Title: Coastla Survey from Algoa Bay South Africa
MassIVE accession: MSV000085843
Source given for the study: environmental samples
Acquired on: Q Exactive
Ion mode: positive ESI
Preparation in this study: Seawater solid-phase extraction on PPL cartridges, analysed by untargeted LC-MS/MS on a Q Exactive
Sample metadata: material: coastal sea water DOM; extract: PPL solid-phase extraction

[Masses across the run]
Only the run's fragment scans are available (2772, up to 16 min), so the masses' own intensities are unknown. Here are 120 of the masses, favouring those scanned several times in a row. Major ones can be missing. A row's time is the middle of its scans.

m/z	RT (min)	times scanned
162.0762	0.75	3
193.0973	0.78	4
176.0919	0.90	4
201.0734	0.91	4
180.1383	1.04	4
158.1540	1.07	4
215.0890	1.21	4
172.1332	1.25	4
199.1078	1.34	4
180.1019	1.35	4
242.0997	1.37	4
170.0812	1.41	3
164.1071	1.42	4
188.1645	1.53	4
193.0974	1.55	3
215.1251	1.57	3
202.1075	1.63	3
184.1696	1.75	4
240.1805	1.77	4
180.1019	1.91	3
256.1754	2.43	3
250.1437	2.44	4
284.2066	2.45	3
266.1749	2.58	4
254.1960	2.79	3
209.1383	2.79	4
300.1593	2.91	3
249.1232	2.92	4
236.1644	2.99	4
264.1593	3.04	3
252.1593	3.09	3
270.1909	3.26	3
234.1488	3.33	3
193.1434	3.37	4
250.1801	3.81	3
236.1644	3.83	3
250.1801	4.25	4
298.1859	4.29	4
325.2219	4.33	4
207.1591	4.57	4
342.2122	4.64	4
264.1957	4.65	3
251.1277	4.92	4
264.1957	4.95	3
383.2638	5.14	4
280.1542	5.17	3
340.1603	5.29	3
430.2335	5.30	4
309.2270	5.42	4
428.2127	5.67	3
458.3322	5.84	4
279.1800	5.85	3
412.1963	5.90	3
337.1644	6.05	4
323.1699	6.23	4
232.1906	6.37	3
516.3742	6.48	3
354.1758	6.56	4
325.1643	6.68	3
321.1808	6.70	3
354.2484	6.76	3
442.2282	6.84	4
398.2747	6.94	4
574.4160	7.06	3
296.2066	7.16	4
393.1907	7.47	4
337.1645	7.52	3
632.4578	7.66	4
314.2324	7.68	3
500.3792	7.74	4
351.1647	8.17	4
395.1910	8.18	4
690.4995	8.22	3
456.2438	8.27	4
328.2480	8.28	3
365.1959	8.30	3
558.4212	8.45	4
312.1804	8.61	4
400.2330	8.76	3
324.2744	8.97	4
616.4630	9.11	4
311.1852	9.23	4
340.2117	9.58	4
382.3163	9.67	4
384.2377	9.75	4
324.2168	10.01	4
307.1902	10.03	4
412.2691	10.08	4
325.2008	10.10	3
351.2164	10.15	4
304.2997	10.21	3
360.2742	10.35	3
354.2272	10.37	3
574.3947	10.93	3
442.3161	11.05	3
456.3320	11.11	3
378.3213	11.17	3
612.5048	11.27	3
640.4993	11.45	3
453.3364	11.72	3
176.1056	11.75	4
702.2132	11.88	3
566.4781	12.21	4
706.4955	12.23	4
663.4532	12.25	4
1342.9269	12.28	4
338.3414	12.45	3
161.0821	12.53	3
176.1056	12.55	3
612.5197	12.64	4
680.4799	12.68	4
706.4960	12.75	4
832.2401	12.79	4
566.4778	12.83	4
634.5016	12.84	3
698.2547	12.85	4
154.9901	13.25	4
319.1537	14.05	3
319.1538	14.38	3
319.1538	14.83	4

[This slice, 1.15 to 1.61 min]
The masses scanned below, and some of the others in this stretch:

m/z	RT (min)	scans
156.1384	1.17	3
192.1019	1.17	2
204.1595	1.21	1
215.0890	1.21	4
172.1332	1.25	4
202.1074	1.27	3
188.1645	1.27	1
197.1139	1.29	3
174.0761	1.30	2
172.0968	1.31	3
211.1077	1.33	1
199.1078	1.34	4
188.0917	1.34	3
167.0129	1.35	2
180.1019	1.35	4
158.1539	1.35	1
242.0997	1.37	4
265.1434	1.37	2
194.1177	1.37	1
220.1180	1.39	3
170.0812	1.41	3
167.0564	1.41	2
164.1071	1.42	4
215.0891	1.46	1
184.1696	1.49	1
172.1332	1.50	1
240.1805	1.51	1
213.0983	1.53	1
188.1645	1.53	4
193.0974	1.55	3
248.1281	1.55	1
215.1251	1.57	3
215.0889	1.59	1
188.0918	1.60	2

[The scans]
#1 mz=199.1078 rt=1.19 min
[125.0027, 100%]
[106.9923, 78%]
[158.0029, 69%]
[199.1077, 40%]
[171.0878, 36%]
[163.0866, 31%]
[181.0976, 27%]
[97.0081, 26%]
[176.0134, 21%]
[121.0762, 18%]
Ion formula probably C9H15N2O3+.

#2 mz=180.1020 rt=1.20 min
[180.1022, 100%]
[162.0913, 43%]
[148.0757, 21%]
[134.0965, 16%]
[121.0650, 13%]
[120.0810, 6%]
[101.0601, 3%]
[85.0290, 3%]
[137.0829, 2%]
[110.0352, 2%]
C10H14NO2+; most likely C10H13NO2 as [M+H]+. No structure assigned. Estimated probability 0.83.
Peak formulas, by exact mass:
85.0290 = C4H5O2+ loss of C6H9N
101.0601 = C5H9O2+ loss of C5H5N
120.0810 = C8H10N+ loss of C2H4O2
121.0650 = C8H9O+ loss of C2H5NO
134.0965 = C9H12N+ loss of CH2O2
148.0757 = C9H10NO+ loss of CH4O
162.0913 = C10H12NO+ loss of H2O
180.1022 = C10H14NO2+ precursor

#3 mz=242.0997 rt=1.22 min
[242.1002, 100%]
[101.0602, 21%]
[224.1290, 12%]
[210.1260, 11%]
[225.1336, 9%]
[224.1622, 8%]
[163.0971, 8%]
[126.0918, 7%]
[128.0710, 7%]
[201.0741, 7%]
C9H17NNaO5+; most likely C9H17NO5 as [M+Na]+. No structure assigned. This ion alone may not settle the call. Estimated probability 0.93.
Peak formulas, by exact mass:
101.0602 = C5H9O2+
126.0918 = C7H12NO+
128.0710 = C6H10NO2+
163.0971 = C7H15O4+ loss of C2H2NNaO
201.0741 = C7H14NaO5+ loss of C2H3N
242.1002 = C9H17NNaO5+ precursor

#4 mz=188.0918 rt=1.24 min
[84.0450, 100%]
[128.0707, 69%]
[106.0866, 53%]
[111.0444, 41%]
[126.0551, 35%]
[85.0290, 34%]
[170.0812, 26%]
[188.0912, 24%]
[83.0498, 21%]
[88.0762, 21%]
Composition C8H14NO4+; not identified further. May be an in-source fragment. Estimated probability 1.00.
Peak formulas, by exact mass:
83.0498 = C5H7O+
84.0450 = C4H6NO+
85.0290 = C4H5O2+
88.0762 = C4H10NO+
106.0866 = C4H12NO2+ loss of C4H2O2
111.0444 = C6H7O2+ loss of C2H7NO2
126.0551 = C6H8NO2+ loss of C2H6O2
128.0707 = C6H10NO2+ loss of C2H4O2
170.0812 = C8H12NO3+ loss of H2O
188.0912 = C8H14NO4+ precursor

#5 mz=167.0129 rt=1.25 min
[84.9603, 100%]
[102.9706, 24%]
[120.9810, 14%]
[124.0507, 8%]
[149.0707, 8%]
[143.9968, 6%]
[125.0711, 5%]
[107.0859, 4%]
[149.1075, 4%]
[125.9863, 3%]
Reads as inorganic or metal-containing ion. A better scan would help confirm this. Estimated probability 0.78.

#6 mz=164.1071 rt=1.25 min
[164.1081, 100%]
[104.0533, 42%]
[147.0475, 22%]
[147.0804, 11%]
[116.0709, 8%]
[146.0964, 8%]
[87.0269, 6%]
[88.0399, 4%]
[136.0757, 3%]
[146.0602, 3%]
C10H14NO+; most likely C10H13NO as [M+H]+. No structure assigned.

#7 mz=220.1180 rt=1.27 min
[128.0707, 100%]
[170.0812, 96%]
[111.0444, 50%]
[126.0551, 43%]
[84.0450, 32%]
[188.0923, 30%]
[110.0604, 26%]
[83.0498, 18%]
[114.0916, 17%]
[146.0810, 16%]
Comes out with scan 3, and the two masses fit one molecule, C9H17NO5, as [M+Na]+ there and [M+H]+ here. The ion is then C9H18NO5+.
Peak formulas, by exact mass:
83.0498 = C5H7O+
84.0450 = C4H6NO+
110.0604 = C6H8NO+
111.0444 = C6H7O2+
114.0916 = C6H12NO+
126.0551 = C6H8NO2+
128.0707 = C6H10NO2+ loss of C3H8O3
146.0810 = C6H12NO3+ loss of C3H6O2
170.0812 = C8H12NO3+
188.0923 = C8H14NO4+ loss of CH4O

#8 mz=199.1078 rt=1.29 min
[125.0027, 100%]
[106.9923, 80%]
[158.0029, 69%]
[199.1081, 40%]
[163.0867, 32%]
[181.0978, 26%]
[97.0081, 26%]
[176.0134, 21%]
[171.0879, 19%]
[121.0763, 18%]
Ion formula probably C9H15N2O3+.

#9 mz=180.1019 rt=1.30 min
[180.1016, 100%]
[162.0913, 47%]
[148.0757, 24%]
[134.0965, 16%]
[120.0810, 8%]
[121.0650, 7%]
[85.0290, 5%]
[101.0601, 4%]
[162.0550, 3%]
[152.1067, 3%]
C10H14NO2+; most likely C10H13NO2 as [M+H]+. No structure assigned. Estimated probability 0.84.
Peak formulas, by exact mass:
85.0290 = C4H5O2+ loss of C6H9N
101.0601 = C5H9O2+ loss of C5H5N
120.0810 = C8H10N+ loss of C2H4O2
121.0650 = C8H9O+ loss of C2H5NO
134.0965 = C9H12N+ loss of CH2O2
148.0757 = C9H10NO+ loss of CH4O
152.1067 = C9H14NO+ loss of CO
162.0913 = C10H12NO+ loss of H2O
180.1016 = C10H14NO2+ precursor

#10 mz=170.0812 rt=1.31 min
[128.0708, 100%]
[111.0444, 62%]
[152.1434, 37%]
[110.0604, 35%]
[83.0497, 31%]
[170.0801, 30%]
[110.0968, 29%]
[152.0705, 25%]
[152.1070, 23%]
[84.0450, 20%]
Composition C8H12NO3+; not identified further. May be an in-source fragment. Estimated probability 1.00.
Peak formulas, by exact mass:
83.0497 = C5H7O+ loss of C3H5NO2
84.0450 = C4H6NO+ loss of C4H6O2
110.0604 = C6H8NO+ loss of C2H4O2
111.0444 = C6H7O2+ loss of C2H5NO
128.0708 = C6H10NO2+ loss of C2H2O
152.0705 = C8H10NO2+ loss of H2O
170.0801 = C8H12NO3+ precursor

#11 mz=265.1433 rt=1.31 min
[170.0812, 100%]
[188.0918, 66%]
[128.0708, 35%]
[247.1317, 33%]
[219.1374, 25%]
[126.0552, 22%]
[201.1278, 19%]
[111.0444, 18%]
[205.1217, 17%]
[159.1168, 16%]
C15H21O4+; most likely C15H20O4 as [M+H]+. No structure assigned.

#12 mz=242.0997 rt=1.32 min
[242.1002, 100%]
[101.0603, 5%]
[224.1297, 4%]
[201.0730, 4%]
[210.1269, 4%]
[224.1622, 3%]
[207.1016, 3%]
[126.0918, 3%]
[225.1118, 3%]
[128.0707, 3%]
C9H17NNaO5+; most likely C9H17NO5 as [M+Na]+. No structure assigned. This ion alone may not settle the call. Estimated probability 0.92.
Peak formulas, by exact mass:
101.0603 = C5H9O2+
126.0918 = C7H12NO+
128.0707 = C6H10NO2+
201.0730 = C7H14NaO5+ loss of C2H3N
242.1002 = C9H17NNaO5+ precursor

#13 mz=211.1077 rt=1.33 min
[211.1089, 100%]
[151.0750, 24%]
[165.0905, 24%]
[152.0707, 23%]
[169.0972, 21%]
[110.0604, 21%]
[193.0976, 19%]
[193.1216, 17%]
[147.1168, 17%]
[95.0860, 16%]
Composition C10H15N2O3+; not identified further. Estimated probability 0.99.
Peak formulas, by exact mass:
95.0860 = C7H11+
110.0604 = C6H8NO+
151.0750 = C9H11O2+ loss of CH4N2O
152.0707 = C8H10NO2+ loss of C2H5NO
169.0972 = C8H13N2O2+ loss of C2H2O
193.0976 = C10H13N2O2+ loss of H2O
211.1089 = C10H15N2O3+ precursor

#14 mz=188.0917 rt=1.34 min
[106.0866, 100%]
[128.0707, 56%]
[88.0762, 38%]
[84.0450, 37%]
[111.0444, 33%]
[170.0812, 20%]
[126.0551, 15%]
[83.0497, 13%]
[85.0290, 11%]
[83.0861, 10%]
Composition C8H14NO4+; not identified further. May be an in-source fragment. Estimated probability 1.00.
Peak formulas, by exact mass:
83.0497 = C5H7O+
83.0861 = C6H11+
84.0450 = C4H6NO+
85.0290 = C4H5O2+
88.0762 = C4H10NO+
106.0866 = C4H12NO2+ loss of C4H2O2
111.0444 = C6H7O2+ loss of C2H7NO2
126.0551 = C6H8NO2+ loss of C2H6O2
128.0707 = C6H10NO2+ loss of C2H4O2
170.0812 = C8H12NO3+ loss of H2O

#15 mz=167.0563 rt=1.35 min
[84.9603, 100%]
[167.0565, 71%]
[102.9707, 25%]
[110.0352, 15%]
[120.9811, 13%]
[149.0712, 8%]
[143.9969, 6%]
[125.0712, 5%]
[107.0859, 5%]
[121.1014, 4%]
Ion formula probably C6H7N4O2+. Much of the strong signal is not assigned to this ion.

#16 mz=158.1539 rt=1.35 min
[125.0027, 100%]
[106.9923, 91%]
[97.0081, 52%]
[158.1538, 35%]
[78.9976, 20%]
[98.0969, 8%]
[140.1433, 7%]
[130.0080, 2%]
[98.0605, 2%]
Ion formula probably C9H20NO+. Much of the strong signal is not assigned to this ion.

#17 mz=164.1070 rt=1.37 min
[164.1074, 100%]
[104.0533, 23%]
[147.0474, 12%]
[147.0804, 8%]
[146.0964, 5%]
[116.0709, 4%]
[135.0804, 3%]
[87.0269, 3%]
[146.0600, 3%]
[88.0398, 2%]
C10H14NO+; most likely C10H13NO as [M+H]+. No structure assigned.

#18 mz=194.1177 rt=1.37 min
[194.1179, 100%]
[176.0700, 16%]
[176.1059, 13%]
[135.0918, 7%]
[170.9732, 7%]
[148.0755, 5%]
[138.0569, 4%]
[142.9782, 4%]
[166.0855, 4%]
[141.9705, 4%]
C11H16NO2+; most likely C11H15NO2 as [M+H]+. No structure assigned.

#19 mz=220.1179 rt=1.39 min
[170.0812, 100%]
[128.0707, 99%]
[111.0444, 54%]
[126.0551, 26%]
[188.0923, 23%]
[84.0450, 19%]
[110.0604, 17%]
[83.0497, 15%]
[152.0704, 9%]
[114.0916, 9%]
Appears at about the same time as scan 3, and together they fit one molecule, C9H17NO5, as [M+Na]+ there and [M+H]+ here. That would make the ion C9H18NO5+.
Peak formulas, by exact mass:
83.0497 = C5H7O+
84.0450 = C4H6NO+
110.0604 = C6H8NO+
111.0444 = C6H7O2+
114.0916 = C6H12NO+
126.0551 = C6H8NO2+
128.0707 = C6H10NO2+ loss of C3H8O3
152.0704 = C8H10NO2+
170.0812 = C8H12NO3+
188.0923 = C8H14NO4+ loss of CH4O

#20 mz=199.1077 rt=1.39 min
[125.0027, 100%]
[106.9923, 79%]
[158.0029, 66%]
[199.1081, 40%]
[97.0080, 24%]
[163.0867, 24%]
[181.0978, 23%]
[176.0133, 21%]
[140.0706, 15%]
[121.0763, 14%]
Ion formula probably C9H15N2O3+.

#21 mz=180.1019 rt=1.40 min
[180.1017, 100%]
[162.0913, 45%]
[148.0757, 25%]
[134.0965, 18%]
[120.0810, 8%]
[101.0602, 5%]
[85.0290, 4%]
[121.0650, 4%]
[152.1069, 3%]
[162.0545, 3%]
C10H14NO2+; most likely C10H13NO2 as [M+H]+. No structure assigned. Estimated probability 0.83.
Peak formulas, by exact mass:
85.0290 = C4H5O2+ loss of C6H9N
101.0602 = C5H9O2+ loss of C5H5N
120.0810 = C8H10N+ loss of C2H4O2
121.0650 = C8H9O+ loss of C2H5NO
134.0965 = C9H12N+ loss of CH2O2
148.0757 = C9H10NO+ loss of CH4O
152.1069 = C9H14NO+ loss of CO
162.0913 = C10H12NO+ loss of H2O
180.1017 = C10H14NO2+ precursor

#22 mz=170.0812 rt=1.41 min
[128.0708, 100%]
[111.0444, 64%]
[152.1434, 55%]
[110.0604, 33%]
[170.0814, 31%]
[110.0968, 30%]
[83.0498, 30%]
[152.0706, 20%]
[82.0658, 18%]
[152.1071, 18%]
Composition C8H12NO3+; not identified further. May be an in-source fragment. Estimated probability 1.00.
Peak formulas, by exact mass:
82.0658 = C5H8N+ loss of C3H4O3
83.0498 = C5H7O+ loss of C3H5NO2
110.0604 = C6H8NO+ loss of C2H4O2
111.0444 = C6H7O2+ loss of C2H5NO
128.0708 = C6H10NO2+ loss of C2H2O
152.0706 = C8H10NO2+ loss of H2O
170.0814 = C8H12NO3+ precursor

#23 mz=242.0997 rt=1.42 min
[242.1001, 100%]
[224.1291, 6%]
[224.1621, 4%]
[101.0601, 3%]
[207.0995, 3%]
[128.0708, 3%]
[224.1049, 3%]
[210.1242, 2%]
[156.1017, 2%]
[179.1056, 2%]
C9H17NNaO5+; most likely C9H17NO5 as [M+Na]+. No structure assigned. This ion alone may not settle the call. Estimated probability 0.92.
Peak formulas, by exact mass:
101.0601 = C5H9O2+
128.0708 = C6H10NO2+
156.1017 = C8H14NO2+ loss of CH3NaO3
242.1001 = C9H17NNaO5+ precursor

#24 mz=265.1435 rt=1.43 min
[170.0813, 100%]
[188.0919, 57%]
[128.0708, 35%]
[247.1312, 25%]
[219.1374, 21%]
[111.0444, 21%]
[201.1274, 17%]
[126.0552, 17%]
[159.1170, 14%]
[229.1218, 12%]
C15H21O4+; most likely C15H20O4 as [M+H]+. No structure assigned.

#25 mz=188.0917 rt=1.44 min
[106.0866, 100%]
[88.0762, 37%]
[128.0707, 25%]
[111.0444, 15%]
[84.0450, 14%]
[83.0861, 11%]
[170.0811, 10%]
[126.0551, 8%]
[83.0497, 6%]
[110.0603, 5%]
Composition C8H14NO4+; not identified further. May be an in-source fragment. Estimated probability 1.00.
Peak formulas, by exact mass:
83.0497 = C5H7O+
83.0861 = C6H11+
84.0450 = C4H6NO+
88.0762 = C4H10NO+
106.0866 = C4H12NO2+ loss of C4H2O2
110.0603 = C6H8NO+ loss of C2H6O3
111.0444 = C6H7O2+ loss of C2H7NO2
126.0551 = C6H8NO2+ loss of C2H6O2
128.0707 = C6H10NO2+ loss of C2H4O2
170.0811 = C8H12NO3+ loss of H2O

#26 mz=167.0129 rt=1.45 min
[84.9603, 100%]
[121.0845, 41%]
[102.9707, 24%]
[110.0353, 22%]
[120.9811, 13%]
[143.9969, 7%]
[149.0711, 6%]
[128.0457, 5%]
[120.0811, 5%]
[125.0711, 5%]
Reads as inorganic or metal-containing ion. A better scan would help confirm this. Estimated probability 0.78.

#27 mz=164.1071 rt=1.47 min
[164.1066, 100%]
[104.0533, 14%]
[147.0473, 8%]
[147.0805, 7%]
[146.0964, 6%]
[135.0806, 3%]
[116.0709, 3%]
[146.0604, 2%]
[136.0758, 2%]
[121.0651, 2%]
C10H14NO+; most likely C10H13NO as [M+H]+. No structure assigned.

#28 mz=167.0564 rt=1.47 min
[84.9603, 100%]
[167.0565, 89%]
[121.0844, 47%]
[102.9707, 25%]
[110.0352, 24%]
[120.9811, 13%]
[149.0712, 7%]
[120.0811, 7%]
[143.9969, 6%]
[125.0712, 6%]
Ion formula probably C6H7N4O2+. Much of the strong signal is not assigned to this ion.

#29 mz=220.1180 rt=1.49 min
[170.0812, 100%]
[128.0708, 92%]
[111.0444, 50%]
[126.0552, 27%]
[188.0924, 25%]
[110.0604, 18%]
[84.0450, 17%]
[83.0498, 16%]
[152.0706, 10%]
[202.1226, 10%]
This mass peaks at the same time as that of scan 3, and the two masses fit one molecule, C9H17NO5, as [M+Na]+ there and [M+H]+ here. That would make the ion C9H18NO5+.
Peak formulas, by exact mass:
83.0498 = C5H7O+
84.0450 = C4H6NO+
110.0604 = C6H8NO+
111.0444 = C6H7O2+
126.0552 = C6H8NO2+
128.0708 = C6H10NO2+ loss of C3H8O3
152.0706 = C8H10NO2+
170.0812 = C8H12NO3+
188.0924 = C8H14NO4+ loss of CH4O

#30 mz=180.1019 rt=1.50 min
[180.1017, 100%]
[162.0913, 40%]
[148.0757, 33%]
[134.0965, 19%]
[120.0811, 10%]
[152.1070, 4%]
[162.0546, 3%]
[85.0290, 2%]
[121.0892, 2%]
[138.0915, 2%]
C10H14NO2+; most likely C10H13NO2 as [M+H]+. No structure assigned. Estimated probability 0.84.
Peak formulas, by exact mass:
85.0290 = C4H5O2+ loss of C6H9N
120.0811 = C8H10N+ loss of C2H4O2
134.0965 = C9H12N+ loss of CH2O2
138.0915 = C8H12NO+ loss of C2H2O
148.0757 = C9H10NO+ loss of CH4O
152.1070 = C9H14NO+ loss of CO
162.0913 = C10H12NO+ loss of H2O
180.1017 = C10H14NO2+ precursor

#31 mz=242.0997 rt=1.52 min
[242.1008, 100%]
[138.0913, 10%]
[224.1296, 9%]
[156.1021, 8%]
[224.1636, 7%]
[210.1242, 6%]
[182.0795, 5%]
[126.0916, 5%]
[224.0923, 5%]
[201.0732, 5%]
C9H17NNaO5+; most likely C9H17NO5 as [M+Na]+. No structure assigned. This ion alone may not settle the call. Estimated probability 0.93.
Peak formulas, by exact mass:
126.0916 = C7H12NO+
138.0913 = C8H12NO+
156.1021 = C8H14NO2+ loss of CH3NaO3
182.0795 = C7H13NNaO3+ loss of C2H4O2
201.0732 = C7H14NaO5+ loss of C2H3N
242.1008 = C9H17NNaO5+ precursor

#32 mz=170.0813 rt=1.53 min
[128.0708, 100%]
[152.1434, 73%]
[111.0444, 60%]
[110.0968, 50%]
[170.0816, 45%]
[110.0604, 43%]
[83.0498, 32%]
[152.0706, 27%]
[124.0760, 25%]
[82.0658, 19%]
Composition C8H12NO3+; not identified further. May be an in-source fragment. Estimated probability 1.00.
Peak formulas, by exact mass:
82.0658 = C5H8N+ loss of C3H4O3
83.0498 = C5H7O+ loss of C3H5NO2
110.0604 = C6H8NO+ loss of C2H4O2
111.0444 = C6H7O2+ loss of C2H5NO
124.0760 = C7H10NO+ loss of CH2O2
128.0708 = C6H10NO2+ loss of C2H2O
152.0706 = C8H10NO2+ loss of H2O
170.0816 = C8H12NO3+ precursor

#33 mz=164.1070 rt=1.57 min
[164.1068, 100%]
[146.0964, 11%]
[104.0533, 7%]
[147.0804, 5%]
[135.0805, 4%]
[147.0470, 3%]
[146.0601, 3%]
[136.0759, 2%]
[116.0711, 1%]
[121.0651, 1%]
C10H14NO+; most likely C10H13NO as [M+H]+. No structure assigned. Estimated probability 0.78.
Peak formulas, by exact mass:
121.0651 = C8H9O+ loss of C2H5N
136.0759 = C8H10NO+ loss of C2H4
146.0964 = C10H12N+ loss of H2O
147.0804 = C10H11O+ loss of NH3
164.1068 = C10H14NO+ precursor
Chance of each structure for C10H13NO [M+H]+:
Methcathinone, CNC(C)C(=O)c1ccccc1: 0.18
none of these: 0.82

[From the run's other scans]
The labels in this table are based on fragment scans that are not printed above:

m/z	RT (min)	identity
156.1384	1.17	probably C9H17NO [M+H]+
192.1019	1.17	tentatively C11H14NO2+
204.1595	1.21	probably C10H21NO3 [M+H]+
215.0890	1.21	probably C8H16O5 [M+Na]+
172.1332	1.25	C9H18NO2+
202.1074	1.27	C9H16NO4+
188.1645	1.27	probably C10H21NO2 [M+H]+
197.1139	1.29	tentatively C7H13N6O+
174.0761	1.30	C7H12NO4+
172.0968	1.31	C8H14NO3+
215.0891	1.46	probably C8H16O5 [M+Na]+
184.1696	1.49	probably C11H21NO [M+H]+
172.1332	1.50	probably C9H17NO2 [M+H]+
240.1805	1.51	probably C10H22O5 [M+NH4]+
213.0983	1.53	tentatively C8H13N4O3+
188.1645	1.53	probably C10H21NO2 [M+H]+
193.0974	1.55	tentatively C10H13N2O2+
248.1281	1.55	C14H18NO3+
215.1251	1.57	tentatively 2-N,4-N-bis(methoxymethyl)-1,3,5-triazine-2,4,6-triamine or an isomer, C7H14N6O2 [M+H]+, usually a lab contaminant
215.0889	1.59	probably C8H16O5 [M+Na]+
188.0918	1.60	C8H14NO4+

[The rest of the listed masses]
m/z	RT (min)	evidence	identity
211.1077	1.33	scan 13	C10H15N2O3+
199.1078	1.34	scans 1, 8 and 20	tentatively C9H15N2O3+
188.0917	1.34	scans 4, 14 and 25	C8H14NO4+
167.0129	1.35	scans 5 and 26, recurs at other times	probably an inorganic or metal-containing ion (perhaps background, or a peak's tail)
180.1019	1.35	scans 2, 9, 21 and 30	probably C10H13NO2 [M+H]+
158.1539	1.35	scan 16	tentatively C9H20NO+ (the spectrum may be mixed)
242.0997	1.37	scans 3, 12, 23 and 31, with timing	probably [M+Na]+ of the molecule that gives 220.1180 (C9H17NO5)
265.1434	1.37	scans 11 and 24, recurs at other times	probably C15H20O4 [M+H]+ (perhaps background, or a peak's tail)
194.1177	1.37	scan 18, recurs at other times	probably C11H15NO2 [M+H]+ (perhaps background, or a peak's tail)
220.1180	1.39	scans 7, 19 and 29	probably C9H17NO5 [M+H]+
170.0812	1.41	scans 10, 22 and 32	C8H12NO3+
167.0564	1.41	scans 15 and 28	tentatively C6H7N4O2+ (the spectrum may be mixed)
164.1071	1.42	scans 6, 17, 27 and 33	probably C10H13NO [M+H]+

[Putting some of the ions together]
- At 1.39 min, 2 masses probably come from one molecule, C9H17NO5: 220.1180 [M+H]+ and 242.0997 [M+Na]+.